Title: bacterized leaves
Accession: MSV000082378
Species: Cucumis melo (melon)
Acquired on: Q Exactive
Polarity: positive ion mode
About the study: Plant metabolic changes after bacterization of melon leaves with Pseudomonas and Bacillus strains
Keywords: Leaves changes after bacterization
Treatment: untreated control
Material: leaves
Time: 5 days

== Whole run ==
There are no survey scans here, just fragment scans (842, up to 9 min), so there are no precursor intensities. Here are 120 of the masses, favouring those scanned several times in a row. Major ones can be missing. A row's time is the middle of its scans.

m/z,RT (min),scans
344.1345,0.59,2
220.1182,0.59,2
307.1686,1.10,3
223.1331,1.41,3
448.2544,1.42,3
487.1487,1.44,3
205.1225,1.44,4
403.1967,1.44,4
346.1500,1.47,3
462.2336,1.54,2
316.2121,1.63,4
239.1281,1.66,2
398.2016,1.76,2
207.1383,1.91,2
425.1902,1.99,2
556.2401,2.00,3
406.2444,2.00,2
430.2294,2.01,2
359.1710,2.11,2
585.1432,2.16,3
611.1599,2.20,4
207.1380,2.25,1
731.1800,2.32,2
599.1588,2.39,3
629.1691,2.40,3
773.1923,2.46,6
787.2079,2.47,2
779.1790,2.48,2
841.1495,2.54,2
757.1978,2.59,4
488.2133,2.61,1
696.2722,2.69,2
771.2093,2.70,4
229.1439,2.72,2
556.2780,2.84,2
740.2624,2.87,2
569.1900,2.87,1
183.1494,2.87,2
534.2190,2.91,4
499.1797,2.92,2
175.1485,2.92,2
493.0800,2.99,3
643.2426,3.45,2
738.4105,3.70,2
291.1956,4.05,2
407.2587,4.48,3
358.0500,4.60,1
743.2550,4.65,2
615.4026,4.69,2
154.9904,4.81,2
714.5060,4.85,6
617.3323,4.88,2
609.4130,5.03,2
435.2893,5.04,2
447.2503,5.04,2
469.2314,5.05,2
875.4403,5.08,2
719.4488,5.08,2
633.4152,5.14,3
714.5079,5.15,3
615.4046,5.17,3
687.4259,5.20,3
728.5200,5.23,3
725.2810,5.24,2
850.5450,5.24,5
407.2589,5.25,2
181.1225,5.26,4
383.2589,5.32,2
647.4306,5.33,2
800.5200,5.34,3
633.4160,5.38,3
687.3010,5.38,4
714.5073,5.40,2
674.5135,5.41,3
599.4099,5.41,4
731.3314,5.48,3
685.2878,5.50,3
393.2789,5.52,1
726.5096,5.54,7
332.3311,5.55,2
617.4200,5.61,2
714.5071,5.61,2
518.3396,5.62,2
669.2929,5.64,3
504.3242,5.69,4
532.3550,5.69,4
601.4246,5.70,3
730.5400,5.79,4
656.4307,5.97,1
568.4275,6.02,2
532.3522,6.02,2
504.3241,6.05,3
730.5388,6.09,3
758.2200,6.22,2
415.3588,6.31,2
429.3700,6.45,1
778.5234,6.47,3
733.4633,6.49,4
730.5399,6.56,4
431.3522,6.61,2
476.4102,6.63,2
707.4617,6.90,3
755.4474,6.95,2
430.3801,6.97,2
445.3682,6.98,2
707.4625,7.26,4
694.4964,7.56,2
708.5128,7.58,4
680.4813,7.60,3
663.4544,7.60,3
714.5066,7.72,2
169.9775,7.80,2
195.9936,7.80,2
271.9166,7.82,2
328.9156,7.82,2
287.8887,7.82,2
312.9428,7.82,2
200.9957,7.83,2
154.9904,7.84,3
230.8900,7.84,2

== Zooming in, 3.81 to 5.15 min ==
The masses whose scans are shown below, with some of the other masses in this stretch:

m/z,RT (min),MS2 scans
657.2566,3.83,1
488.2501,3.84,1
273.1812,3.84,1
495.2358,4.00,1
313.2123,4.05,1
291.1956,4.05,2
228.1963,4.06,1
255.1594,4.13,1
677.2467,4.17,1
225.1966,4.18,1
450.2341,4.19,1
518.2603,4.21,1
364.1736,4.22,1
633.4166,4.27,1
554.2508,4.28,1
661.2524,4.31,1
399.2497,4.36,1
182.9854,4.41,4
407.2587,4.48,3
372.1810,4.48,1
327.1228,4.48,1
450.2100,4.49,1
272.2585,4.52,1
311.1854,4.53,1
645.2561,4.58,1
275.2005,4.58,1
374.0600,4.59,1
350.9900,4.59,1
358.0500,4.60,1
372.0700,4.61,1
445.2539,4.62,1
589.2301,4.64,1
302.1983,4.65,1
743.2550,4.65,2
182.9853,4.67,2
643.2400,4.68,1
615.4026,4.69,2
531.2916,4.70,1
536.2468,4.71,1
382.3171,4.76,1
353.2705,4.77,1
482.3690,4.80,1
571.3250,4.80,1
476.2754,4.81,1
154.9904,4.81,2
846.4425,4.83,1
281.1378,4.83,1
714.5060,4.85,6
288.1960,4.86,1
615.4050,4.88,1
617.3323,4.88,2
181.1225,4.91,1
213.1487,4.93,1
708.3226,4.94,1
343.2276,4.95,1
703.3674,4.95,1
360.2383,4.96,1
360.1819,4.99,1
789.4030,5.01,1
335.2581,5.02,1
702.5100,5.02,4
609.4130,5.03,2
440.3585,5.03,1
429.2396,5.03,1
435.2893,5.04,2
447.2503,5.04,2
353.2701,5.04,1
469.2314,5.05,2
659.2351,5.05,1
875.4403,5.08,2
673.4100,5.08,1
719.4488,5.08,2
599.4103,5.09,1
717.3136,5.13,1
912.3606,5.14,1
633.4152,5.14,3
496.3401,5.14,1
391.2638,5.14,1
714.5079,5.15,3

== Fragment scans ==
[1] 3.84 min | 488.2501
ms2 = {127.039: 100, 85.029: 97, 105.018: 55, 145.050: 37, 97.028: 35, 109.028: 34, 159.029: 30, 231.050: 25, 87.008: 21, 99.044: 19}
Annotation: Ion C23H38NO10+, likely [M+NH4]+ of C23H34O10; structure open. Estimated probability 0.90.
Fragment ions:
231.050 C9H11O7+
159.029 C6H7O5+
145.050 C6H9O4+
127.039 C6H7O3+
109.028 C6H5O2+
105.018 C3H5O4+
99.044 C5H7O2+
97.028 C5H5O2+
87.008 C3H3O3+
85.029 C4H5O2+
Structure candidates for C23H34O10 [M+NH4]+, most likely first:
CC(C)(C)c1cc(OC2OC(COC(=O)CC(=O)O)C(O)C(O)C2O)cc(C(C)(C)C)c1O (in silico) 0.10
not listed 0.90

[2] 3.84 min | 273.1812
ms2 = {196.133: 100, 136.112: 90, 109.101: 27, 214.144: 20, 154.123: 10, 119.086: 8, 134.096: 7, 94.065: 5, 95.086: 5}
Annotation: Ion C13H25N2O4+, likely [M+NH4]+ of C13H21NO4; structure open. Estimated probability 0.97.
Fragment ions:
214.144 C11H20NO3+ loss of C2H5NO
196.133 C11H18NO2+ loss of C2H7NO2
154.123 C9H16NO+ loss of C4H9NO3
136.112 C9H14N+ loss of C4H11NO4
134.096 C9H12N+
119.086 C9H11+
109.101 C8H13+ loss of C5H12N2O4
95.086 C7H11+ loss of C6H14N2O4
94.065 C6H8N+ loss of C7H17NO4

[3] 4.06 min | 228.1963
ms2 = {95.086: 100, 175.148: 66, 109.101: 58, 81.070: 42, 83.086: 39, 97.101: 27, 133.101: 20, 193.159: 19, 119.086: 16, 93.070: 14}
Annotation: Ion formula C13H26NO2+; adduct and structure open. Estimated probability 1.00.
Fragment ions:
193.159 C13H21O+ loss of H2O + NH3
175.148 C13H19+ loss of 2 H2O + NH3
133.101 C10H13+
119.086 C9H11+
109.101 C8H13+ loss of C5H13NO2
97.101 C7H13+ loss of C6H13NO2
95.086 C7H11+ loss of C6H15NO2
93.070 C7H9+
83.086 C6H11+ loss of C7H15NO2
81.070 C6H9+ loss of C7H17NO2

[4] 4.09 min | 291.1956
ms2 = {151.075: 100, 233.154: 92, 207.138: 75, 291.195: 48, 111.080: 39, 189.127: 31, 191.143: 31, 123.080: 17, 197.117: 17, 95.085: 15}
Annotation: Ion formula C18H27O3+; adduct and structure open. Estimated probability 0.99.
Fragment ions:
291.195 C18H27O3+ precursor
233.154 C15H21O2+ loss of C3H6O
207.138 C13H19O2+ loss of C5H8O
197.117 C11H17O3+ loss of C7H10
191.143 C13H19O+ loss of C5H8O2
189.127 C13H17O+ loss of C5H10O2
151.075 C9H11O2+ loss of C9H16O
123.080 C8H11O+ loss of C10H16O2
111.080 C7H11O+ loss of C11H16O2
95.085 C7H11+ loss of C11H16O3

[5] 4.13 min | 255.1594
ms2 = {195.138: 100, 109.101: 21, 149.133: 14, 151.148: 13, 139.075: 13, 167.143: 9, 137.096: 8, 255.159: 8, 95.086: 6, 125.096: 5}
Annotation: Ion formula C14H23O4+; adduct and structure open. Estimated probability 0.99.
Fragment ions:
255.159 C14H23O4+ precursor
195.138 C12H19O2+ loss of C2H4O2
167.143 C11H19O+ loss of C3H4O3
151.148 C11H19+ loss of C3H4O4
149.133 C11H17+ loss of C3H6O4
139.075 C8H11O2+ loss of C6H12O2
137.096 C9H13O+ loss of C5H10O3
125.096 C8H13O+ loss of C6H10O3
109.101 C8H13+ loss of C6H10O4
95.086 C7H11+ loss of C7H12O4

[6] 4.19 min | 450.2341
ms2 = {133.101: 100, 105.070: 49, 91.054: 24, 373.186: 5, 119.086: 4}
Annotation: C20H36NO10+ fits the precursor's mass; [M+NH4]+ of C20H32O10. Structure not assigned.
Fragment ions:
373.186 C18H29O8+ loss of C2H7NO2
133.101 C10H13+
119.086 C9H11+
105.070 C8H9+
91.054 C7H7+

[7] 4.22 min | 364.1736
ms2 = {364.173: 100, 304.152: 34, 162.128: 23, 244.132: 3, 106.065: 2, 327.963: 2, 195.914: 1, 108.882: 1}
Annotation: Tentative composition C17H27NNaO6+. Estimated probability 0.71.
Fragment ions:
364.173 C17H27NNaO6+ precursor
304.152 C15H23NNaO4+ loss of C2H4O2
244.132 C13H19NNaO2+ loss of C4H8O4
162.128 C11H16N+
106.065 C7H8N+

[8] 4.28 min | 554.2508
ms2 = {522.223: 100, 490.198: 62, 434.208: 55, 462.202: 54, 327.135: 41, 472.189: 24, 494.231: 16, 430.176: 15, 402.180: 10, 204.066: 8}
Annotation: Losses from the precursor: CH4O to 522.223. Formula candidates: C29H36N3O8+, score 0.14.

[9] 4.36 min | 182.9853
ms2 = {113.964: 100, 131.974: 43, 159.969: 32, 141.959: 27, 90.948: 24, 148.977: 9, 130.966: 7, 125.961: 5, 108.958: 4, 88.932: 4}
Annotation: Likely inorganic or metal-containing ion. Estimated probability 0.80.

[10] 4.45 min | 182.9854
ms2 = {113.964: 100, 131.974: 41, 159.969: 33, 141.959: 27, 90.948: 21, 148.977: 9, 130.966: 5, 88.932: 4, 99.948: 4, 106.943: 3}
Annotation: Likely inorganic or metal-containing ion. Estimated probability 0.80.

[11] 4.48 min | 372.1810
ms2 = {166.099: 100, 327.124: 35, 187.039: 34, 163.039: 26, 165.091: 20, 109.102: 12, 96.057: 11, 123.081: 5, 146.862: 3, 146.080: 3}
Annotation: Tentative composition C21H26NO5+. Estimated probability 0.70.
Fragment ions:
327.124 C19H19O5+ loss of C2H7N
187.039 C11H7O3+ loss of C10H19NO2
166.099 C10H14O2+•
165.091 C10H13O2+
163.039 C9H7O3+
123.081 C8H11O+
109.102 C8H13+

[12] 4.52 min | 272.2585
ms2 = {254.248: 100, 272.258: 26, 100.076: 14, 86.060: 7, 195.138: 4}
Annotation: Ion C16H34NO2+, likely [M+H]+ of C16H33NO2; structure open. Estimated probability 0.81.
Fragment ions:
272.258 C16H34NO2+ precursor
254.248 C16H32NO+ loss of H2O
100.076 C5H10NO+ loss of C11H24O
86.060 C4H8NO+ loss of C12H26O
Structure candidates for C16H33NO2 [M+H]+, most likely first:
CCCCCCCCCCCCN1CCOC(O)C1 (in silico) 0.11
not listed 0.89

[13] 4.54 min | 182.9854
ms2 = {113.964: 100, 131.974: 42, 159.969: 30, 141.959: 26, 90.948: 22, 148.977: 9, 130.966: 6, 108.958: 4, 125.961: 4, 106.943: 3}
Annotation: Likely inorganic or metal-containing ion. Estimated probability 0.80.

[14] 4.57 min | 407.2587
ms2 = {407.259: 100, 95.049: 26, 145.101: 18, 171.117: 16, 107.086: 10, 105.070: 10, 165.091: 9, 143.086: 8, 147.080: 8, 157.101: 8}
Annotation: Tentative composition C27H35O3+. Estimated probability 0.85.
Fragment ions:
407.259 C27H35O3+ precursor
171.117 C13H15+
165.091 C10H13O2+
157.101 C12H13+
147.080 C10H11O+
145.101 C11H13+
143.086 C11H11+
107.086 C8H11+
105.070 C8H9+
95.049 C6H7O+
Structure candidates for C27H34O3 [M+H]+, most likely first:
COc1ccc(C=C2CC3C4CC=C5CC(O)CCC5(C)C4CCC3(C)C2=O)cc1 0.19
not listed 0.81

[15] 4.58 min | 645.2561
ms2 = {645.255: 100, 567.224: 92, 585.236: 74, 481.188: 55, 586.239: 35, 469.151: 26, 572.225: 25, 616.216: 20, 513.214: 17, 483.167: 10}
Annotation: Losses from the precursor: C2H4O2 to 585.236, C5H8O4 to 513.214.

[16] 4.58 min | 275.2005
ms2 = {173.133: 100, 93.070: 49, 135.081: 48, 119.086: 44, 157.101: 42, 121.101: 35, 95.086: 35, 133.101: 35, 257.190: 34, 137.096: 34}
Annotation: Ion formula C18H27O2+; adduct and structure open. Estimated probability 1.00.
Fragment ions:
257.190 C18H25O+ loss of H2O
173.133 C13H17+ loss of C5H10O2
157.101 C12H13+ loss of C6H14O2
137.096 C9H13O+ loss of C9H14O
135.081 C9H11O+ loss of C9H16O
133.101 C10H13+ loss of C8H14O2
121.101 C9H13+ loss of C9H14O2
119.086 C9H11+ loss of C9H16O2
95.086 C7H11+ loss of C11H16O2
93.070 C7H9+ loss of C11H18O2

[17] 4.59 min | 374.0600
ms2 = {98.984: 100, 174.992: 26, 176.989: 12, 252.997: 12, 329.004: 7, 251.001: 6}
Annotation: Formula candidates: C12H18NNaO9P+, score 0.22.

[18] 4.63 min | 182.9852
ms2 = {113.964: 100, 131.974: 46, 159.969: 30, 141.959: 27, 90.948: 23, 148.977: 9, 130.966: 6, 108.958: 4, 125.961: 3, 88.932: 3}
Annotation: Likely iron adduct ion: FeC5H7N2O2+. Estimated probability 0.91.

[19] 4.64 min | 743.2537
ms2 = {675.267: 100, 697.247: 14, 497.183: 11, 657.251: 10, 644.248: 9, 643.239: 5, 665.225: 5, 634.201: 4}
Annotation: Losses from the precursor: CH2O2 to 697.247. Formula candidates: C35H44NaO16+, score 0.74. If right, neutral C35H44O16, [M+Na]+. If C35H44NaO16+: peaks explained: 697.247 C34H42NaO14+, 675.267 C34H43O14+, 665.225 C35H37O13+, 657.251 C32H42NaO13+.

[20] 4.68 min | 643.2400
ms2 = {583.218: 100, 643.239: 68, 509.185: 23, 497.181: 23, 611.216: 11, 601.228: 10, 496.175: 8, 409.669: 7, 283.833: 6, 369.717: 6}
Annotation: Losses from the precursor: C2H4O2 to 583.218, C6H10O4 to 497.181.

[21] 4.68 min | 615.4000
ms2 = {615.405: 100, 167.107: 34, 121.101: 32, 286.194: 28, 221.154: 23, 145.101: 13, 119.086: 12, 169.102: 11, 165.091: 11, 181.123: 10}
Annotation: Low-mass fragments fit 169.102 C13H13+, 145.101 C11H13+, 121.101 C9H13+, 119.086 C9H11+. Formula candidates: C35H55N2O7+, score 0.15.

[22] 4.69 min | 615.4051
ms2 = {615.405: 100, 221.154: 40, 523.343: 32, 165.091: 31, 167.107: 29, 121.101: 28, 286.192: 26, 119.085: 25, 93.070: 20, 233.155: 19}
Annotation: Tentative composition C40H55O5+. Estimated probability 0.56.
Fragment ions:
615.405 C40H55O5+ precursor
523.343 C33H47O5+ loss of C7H8
286.192 C19H26O2+•
233.155 C15H21O2+
221.154 C14H21O2+
167.107 C10H15O2+
165.091 C10H13O2+
121.101 C9H13+
119.085 C9H11+
93.070 C7H9+

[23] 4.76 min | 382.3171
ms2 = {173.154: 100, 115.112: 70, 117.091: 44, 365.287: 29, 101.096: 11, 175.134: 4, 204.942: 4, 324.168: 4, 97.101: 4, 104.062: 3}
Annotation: Ion C19H44NO6+, likely [M+NH4]+ of C19H40O6; structure open. Estimated probability 0.99.
Fragment ions:
173.154 C10H21O2+
117.091 C6H13O2+
115.112 C7H15O+
101.096 C6H13O+
Structure candidates for C19H40O6 [M+NH4]+, most likely first:
5,8,11,14-tetramethyl-4,7,10,13,16-pentaoxaicosan-2-ol, CCCCOCC(C)OCC(C)OCC(C)OCC(C)OCC(C)O 0.47
CCCCOC(C)COC(C)COC(C)COC(C)COC(C)CO 0.11
CC(C)COC(C)COC(C)COC(C)COC(C)COC(C)CO 0.09
not listed 0.33

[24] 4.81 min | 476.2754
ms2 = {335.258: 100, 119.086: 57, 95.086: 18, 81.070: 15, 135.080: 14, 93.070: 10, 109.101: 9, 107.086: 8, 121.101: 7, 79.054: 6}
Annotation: LPE 18:3, C23H42NO7P, [M+H]+; lysophosphatidylethanolamine by its class-specific fragments.
Fragment ions:
335.258 C21H35O3+ loss of C2H8NO4P
135.080 C9H11O+
121.101 C9H13+
119.086 C9H11+
109.101 C8H13+
107.086 C8H11+
95.086 C7H11+
93.070 C7H9+
81.070 C6H9+
79.054 C6H7+

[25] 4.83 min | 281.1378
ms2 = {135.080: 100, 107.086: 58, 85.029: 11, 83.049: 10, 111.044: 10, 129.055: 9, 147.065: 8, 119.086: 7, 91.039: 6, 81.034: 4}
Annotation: Ion formula C15H21O5+; adduct and structure open. Estimated probability 0.99.
Fragment ions:
147.065 C6H11O4+ loss of C9H10O
135.080 C9H11O+ loss of C6H10O4
129.055 C6H9O3+ loss of C9H12O2
119.086 C9H11+ loss of C6H10O5
111.044 C6H7O2+ loss of C9H14O3
107.086 C8H11+ loss of C7H10O5
91.039 C3H7O3+ loss of C12H14O2
85.029 C4H5O2+ loss of C11H16O3
83.049 C5H7O+ loss of C10H14O4
Structure candidates for C15H22O6 [M+H-H2O]+, most likely first:
Cc1ccc(C2OC(CO)C(O)C(C(O)CO)O2)cc1C 0.09
Cc1ccc(C2OCC(O)C(C(O)C(O)CO)O2)c(C)c1 0.05
not listed 0.86

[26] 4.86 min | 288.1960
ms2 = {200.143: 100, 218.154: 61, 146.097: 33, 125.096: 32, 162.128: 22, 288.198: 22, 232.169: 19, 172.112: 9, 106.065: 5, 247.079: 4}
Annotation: Ion formula C18H26NO2+; adduct and structure open. Estimated probability 0.99.
Fragment ions:
288.198 C18H26NO2+ precursor
232.169 C15H22NO+ loss of C3H4O
218.154 C14H20NO+ loss of C4H6O
200.143 C14H18N+ loss of C4H8O2
172.112 C12H14N+ loss of C6H12O2
162.128 C11H16N+ loss of C7H10O2
146.097 C10H12N+ loss of C8H14O2
125.096 C8H13O+ loss of C10H13NO
106.065 C7H8N+ loss of C11H18O2

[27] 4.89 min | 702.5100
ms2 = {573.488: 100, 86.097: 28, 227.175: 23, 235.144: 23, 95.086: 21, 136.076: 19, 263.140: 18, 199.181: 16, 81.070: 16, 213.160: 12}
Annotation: Tentative composition C38H73NO8P+. This scan alone may not settle the call. Estimated probability 0.83.
Fragment ions:
573.488 C37H65O4+
95.086 C7H11+
81.070 C6H9+

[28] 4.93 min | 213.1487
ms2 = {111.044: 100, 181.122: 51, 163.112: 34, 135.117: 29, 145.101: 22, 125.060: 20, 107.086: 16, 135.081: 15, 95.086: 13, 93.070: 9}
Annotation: Ion formula C12H21O3+; adduct and structure open. Estimated probability 1.00.
Fragment ions:
181.122 C11H17O2+ loss of CH4O
163.112 C11H15O+
145.101 C11H13+
135.117 C10H15+ loss of C2H6O3
135.081 C9H11O+
125.060 C7H9O2+ loss of C5H12O
111.044 C6H7O2+ loss of C6H14O
107.086 C8H11+ loss of C4H10O3
95.086 C7H11+ loss of C5H10O3
93.070 C7H9+ loss of C5H12O3

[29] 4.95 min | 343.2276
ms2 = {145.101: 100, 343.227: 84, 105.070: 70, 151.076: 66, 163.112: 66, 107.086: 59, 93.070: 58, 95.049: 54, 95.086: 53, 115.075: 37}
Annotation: Ion formula C22H31O3+; adduct and structure open. Estimated probability 1.00.
Fragment ions:
343.227 C22H31O3+ precursor
163.112 C11H15O+ loss of C11H16O2
151.076 C9H11O2+ loss of C13H20O
145.101 C11H13+ loss of C11H18O3
115.075 C6H11O2+
107.086 C8H11+
105.070 C8H9+
95.086 C7H11+
95.049 C6H7O+
93.070 C7H9+

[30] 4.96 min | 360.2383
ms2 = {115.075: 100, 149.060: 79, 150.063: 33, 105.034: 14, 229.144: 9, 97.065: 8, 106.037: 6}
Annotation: Ion C18H34NO6+, likely [M+NH4]+ of C18H30O6; structure open. Estimated probability 0.84.
Fragment ions:
229.144 C12H21O4+ loss of C6H13NO2
149.060 C9H9O2+
115.075 C6H11O2+
105.034 C7H5O+
97.065 C6H9O+
Structure candidates for C18H30O6 [M+NH4]+, most likely first:
1,8,15-trioxacyclohenicosane-2,9,16-trione, O=C1CCCCCOC(=O)CCCCCOC(=O)CCCCCO1 0.23
CC1CCCC(=O)OC(C)CCCC(=O)OC(C)CCCC(=O)O1 0.19
CC(C)C1CC(=O)OC(C(C)C)CC(=O)OC(C(C)C)CC(=O)O1 0.04
7,8,15,16,23,24-hexaoxatrispiro[5.2.59.2.517.26]tetracosane, C1CCC2(CC1)OOC1(CCCCC1)OOC1(CCCCC1)OO2 0.04
not listed 0.50

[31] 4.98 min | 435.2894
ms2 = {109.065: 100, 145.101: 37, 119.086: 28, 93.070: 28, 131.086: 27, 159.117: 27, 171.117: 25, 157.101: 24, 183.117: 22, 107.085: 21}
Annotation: Ion formula C29H39O3+; adduct and structure open. Estimated probability 0.98.
Fragment ions:
183.117 C14H15+
171.117 C13H15+
159.117 C12H15+
157.101 C12H13+
145.101 C11H13+
131.086 C10H11+
119.086 C9H11+
109.065 C7H9O+
107.085 C8H11+
93.070 C7H9+

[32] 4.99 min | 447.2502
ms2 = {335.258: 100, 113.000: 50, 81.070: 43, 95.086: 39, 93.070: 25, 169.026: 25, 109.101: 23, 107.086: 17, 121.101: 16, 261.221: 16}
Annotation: Ion C22H40O7P+, likely [M+H]+ of C22H39O7P; structure open. Estimated probability 0.98. Class: Glycerophospholipids.
Fragment ions:
335.258 C21H35O3+ loss of CH5O4P
261.221 C18H29O+ loss of C4H11O6P
169.026 C4H10O5P+
121.101 C9H13+
113.000 CH6O4P+
109.101 C8H13+
107.086 C8H11+
95.086 C7H11+
93.070 C7H9+
81.070 C6H9+
Structure candidates for C22H39O7P [M+H]+, most likely first:
CCC=CCC=CCC=CCCCCCCCC(=O)OCC(O)COP(=O)(O)OC (in silico) 0.11
CCC=CCC=CCC=CCCCCCCCC(=O)OC(CO)COP(=O)(O)OC (in silico) 0.04
not listed 0.85

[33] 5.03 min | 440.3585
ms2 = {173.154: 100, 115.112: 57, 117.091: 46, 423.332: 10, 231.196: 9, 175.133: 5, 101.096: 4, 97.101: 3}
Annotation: Ion C22H50NO7+, likely [M+NH4]+ of C22H46O7; structure open. Estimated probability 0.99. Class: Organooxygen compounds.
Fragment ions:
423.332 C22H47O7+ loss of NH3
231.196 C13H27O3+
175.133 C9H19O3+
173.154 C10H21O2+
117.091 C6H13O2+
115.112 C7H15O+
Structure candidates for C22H46O7 [M+NH4]+, most likely first:
CCCCOCC(C)OCC(C)OCC(C)OCC(C)OCC(C)OCC(C)O 0.42
CCCCOC(C)COC(C)COC(C)COC(C)COC(C)COC(C)CO 0.18
CC(C)COC(C)COC(C)COC(C)COC(C)COC(C)COC(C)CO 0.09
not listed 0.31

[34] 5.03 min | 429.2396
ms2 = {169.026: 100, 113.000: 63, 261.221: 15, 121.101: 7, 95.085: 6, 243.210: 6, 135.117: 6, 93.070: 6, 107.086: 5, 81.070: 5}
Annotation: Elutes with scan 32, and the two masses fit one molecule, C22H39O7P, as [M+H]+ there and [M+H-H2O]+ here. That would make the ion C22H38O6P+.
Fragment ions:
261.221 C18H29O+ loss of C4H9O5P
243.210 C18H27+ loss of C4H11O6P
169.026 C4H10O5P+
135.117 C10H15+
121.101 C9H13+
113.000 CH6O4P+
107.086 C8H11+
95.085 C7H11+
93.070 C7H9+
81.070 C6H9+

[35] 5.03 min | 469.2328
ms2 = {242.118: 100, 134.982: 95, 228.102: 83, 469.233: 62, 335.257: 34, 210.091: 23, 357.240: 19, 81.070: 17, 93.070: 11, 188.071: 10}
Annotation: Appears at about the same time as scan 32, and the two masses fit one molecule, C22H39O7P, as [M+H]+ there and [M+Na]+ here. So this ion is probably C22H39NaO7P+.

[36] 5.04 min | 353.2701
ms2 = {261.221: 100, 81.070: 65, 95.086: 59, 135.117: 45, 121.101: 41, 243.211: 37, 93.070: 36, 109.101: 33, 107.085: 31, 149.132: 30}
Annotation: Ion formula C21H37O4+; adduct and structure open. Estimated probability 1.00.
Fragment ions:
261.221 C18H29O+ loss of C3H8O3
243.211 C18H27+
149.132 C11H17+
135.117 C10H15+
121.101 C9H13+
109.101 C8H13+
107.085 C8H11+
95.086 C7H11+
93.070 C7H9+
81.070 C6H9+

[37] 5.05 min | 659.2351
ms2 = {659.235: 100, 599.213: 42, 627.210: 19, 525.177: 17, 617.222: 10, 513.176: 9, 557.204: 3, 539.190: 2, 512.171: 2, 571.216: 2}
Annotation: Losses from the precursor: CH4O to 627.210, C2H4O2 to 599.213, C6H10O4 to 513.176.

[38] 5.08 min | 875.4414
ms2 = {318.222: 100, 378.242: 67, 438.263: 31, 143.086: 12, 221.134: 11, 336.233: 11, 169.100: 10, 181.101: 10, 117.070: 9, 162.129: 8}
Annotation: Low-mass fragments fit 143.086 C11H11+, 117.070 C9H9+.

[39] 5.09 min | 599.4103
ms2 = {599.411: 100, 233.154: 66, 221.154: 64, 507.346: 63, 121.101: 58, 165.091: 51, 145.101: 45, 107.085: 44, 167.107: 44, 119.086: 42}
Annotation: Tentative composition C40H55O4+. Estimated probability 0.79.
Fragment ions:
599.411 C40H55O4+ precursor
507.346 C33H47O4+ loss of C7H8
233.154 C15H21O2+
221.154 C14H21O2+
167.107 C10H15O2+
165.091 C10H13O2+
145.101 C11H13+
121.101 C9H13+
119.086 C9H11+
107.085 C8H11+

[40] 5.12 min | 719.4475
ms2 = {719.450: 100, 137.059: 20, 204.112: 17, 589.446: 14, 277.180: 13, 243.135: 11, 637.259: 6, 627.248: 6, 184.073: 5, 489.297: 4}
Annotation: Tentative composition C42H64NaO8+. This scan alone may not settle the call. Estimated probability 0.71.
Fragment ions:
719.450 C42H64NaO8+ precursor
489.297 C30H42NaO4+
277.180 C17H25O3+
243.135 C14H20NaO2+
137.059 C8H9O2+

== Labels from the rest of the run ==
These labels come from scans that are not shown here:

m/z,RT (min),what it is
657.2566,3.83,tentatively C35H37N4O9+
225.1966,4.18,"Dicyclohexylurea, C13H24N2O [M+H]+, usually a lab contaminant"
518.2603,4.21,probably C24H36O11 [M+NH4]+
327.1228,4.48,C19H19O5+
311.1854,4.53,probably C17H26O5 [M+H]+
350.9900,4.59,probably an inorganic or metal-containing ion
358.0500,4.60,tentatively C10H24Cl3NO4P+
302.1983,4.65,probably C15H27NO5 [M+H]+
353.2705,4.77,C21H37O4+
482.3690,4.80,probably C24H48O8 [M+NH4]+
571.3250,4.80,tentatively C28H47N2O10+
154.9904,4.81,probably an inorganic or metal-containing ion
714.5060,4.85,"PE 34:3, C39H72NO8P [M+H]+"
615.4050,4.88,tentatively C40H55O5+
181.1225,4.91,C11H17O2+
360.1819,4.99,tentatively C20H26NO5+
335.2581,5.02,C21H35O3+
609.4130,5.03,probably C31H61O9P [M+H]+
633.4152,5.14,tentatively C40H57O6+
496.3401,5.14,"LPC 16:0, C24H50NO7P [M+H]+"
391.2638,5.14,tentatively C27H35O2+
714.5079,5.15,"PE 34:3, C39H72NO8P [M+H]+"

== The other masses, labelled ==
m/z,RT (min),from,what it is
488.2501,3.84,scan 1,probably C23H34O10 [M+NH4]+
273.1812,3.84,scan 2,probably C13H21NO4 [M+NH4]+
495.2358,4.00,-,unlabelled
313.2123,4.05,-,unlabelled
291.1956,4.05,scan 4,C18H27O3+
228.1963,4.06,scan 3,C13H26NO2+
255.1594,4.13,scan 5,C14H23O4+
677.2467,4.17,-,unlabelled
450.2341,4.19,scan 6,probably C20H32O10 [M+NH4]+
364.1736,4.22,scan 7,tentatively C17H27NNaO6+
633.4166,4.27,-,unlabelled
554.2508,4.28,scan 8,unlabelled
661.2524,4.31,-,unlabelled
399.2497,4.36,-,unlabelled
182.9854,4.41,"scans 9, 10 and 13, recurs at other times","probably an inorganic or metal-containing ion (perhaps background, or a peak's tail)"
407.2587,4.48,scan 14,tentatively C27H35O3+
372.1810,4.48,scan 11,tentatively C21H26NO5+
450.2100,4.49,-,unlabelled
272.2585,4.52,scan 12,probably C16H33NO2 [M+H]+
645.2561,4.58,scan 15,unlabelled
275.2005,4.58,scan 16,C18H27O2+
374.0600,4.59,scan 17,unlabelled
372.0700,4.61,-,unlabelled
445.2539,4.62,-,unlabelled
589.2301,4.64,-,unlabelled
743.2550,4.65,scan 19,unlabelled
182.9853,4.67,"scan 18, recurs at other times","probably an iron adduct ion (perhaps background, or a peak's tail)"
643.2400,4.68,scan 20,unlabelled
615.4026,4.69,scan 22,tentatively C40H55O5+
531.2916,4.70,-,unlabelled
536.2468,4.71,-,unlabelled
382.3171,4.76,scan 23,probably C19H40O6 [M+NH4]+
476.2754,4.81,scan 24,"LPE 18:3, C23H42NO7P [M+H]+"
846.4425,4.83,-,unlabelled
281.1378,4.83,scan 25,C15H21O5+
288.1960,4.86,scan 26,C18H26NO2+
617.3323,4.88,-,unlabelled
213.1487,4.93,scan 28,C12H21O3+
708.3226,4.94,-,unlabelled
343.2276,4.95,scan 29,C22H31O3+
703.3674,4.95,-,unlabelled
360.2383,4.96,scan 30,probably C18H30O6 [M+NH4]+
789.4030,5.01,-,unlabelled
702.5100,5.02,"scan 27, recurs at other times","tentatively C38H73NO8P+ (perhaps background, or a peak's tail)"
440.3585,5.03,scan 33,probably C22H46O7 [M+NH4]+
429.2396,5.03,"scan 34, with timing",probably [M+H-H2O]+ of the molecule that gives 447.2503 (C22H39O7P)
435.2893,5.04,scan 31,C29H39O3+
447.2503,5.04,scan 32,probably C22H39O7P [M+H]+
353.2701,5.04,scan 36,C21H37O4+
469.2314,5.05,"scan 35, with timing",probably [M+Na]+ of the molecule that gives 447.2503 (C22H39O7P)
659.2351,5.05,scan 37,unlabelled
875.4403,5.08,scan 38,unlabelled
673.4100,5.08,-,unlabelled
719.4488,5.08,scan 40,tentatively C42H64NaO8+
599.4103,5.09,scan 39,tentatively C40H55O4+
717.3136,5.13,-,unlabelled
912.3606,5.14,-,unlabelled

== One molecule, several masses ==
- At 5.04 min, 3 masses probably come from one molecule, C22H39O7P: 447.2503 [M+H]+, 469.2314 [M+Na]+ and 429.2396 [M+H-H2O]+.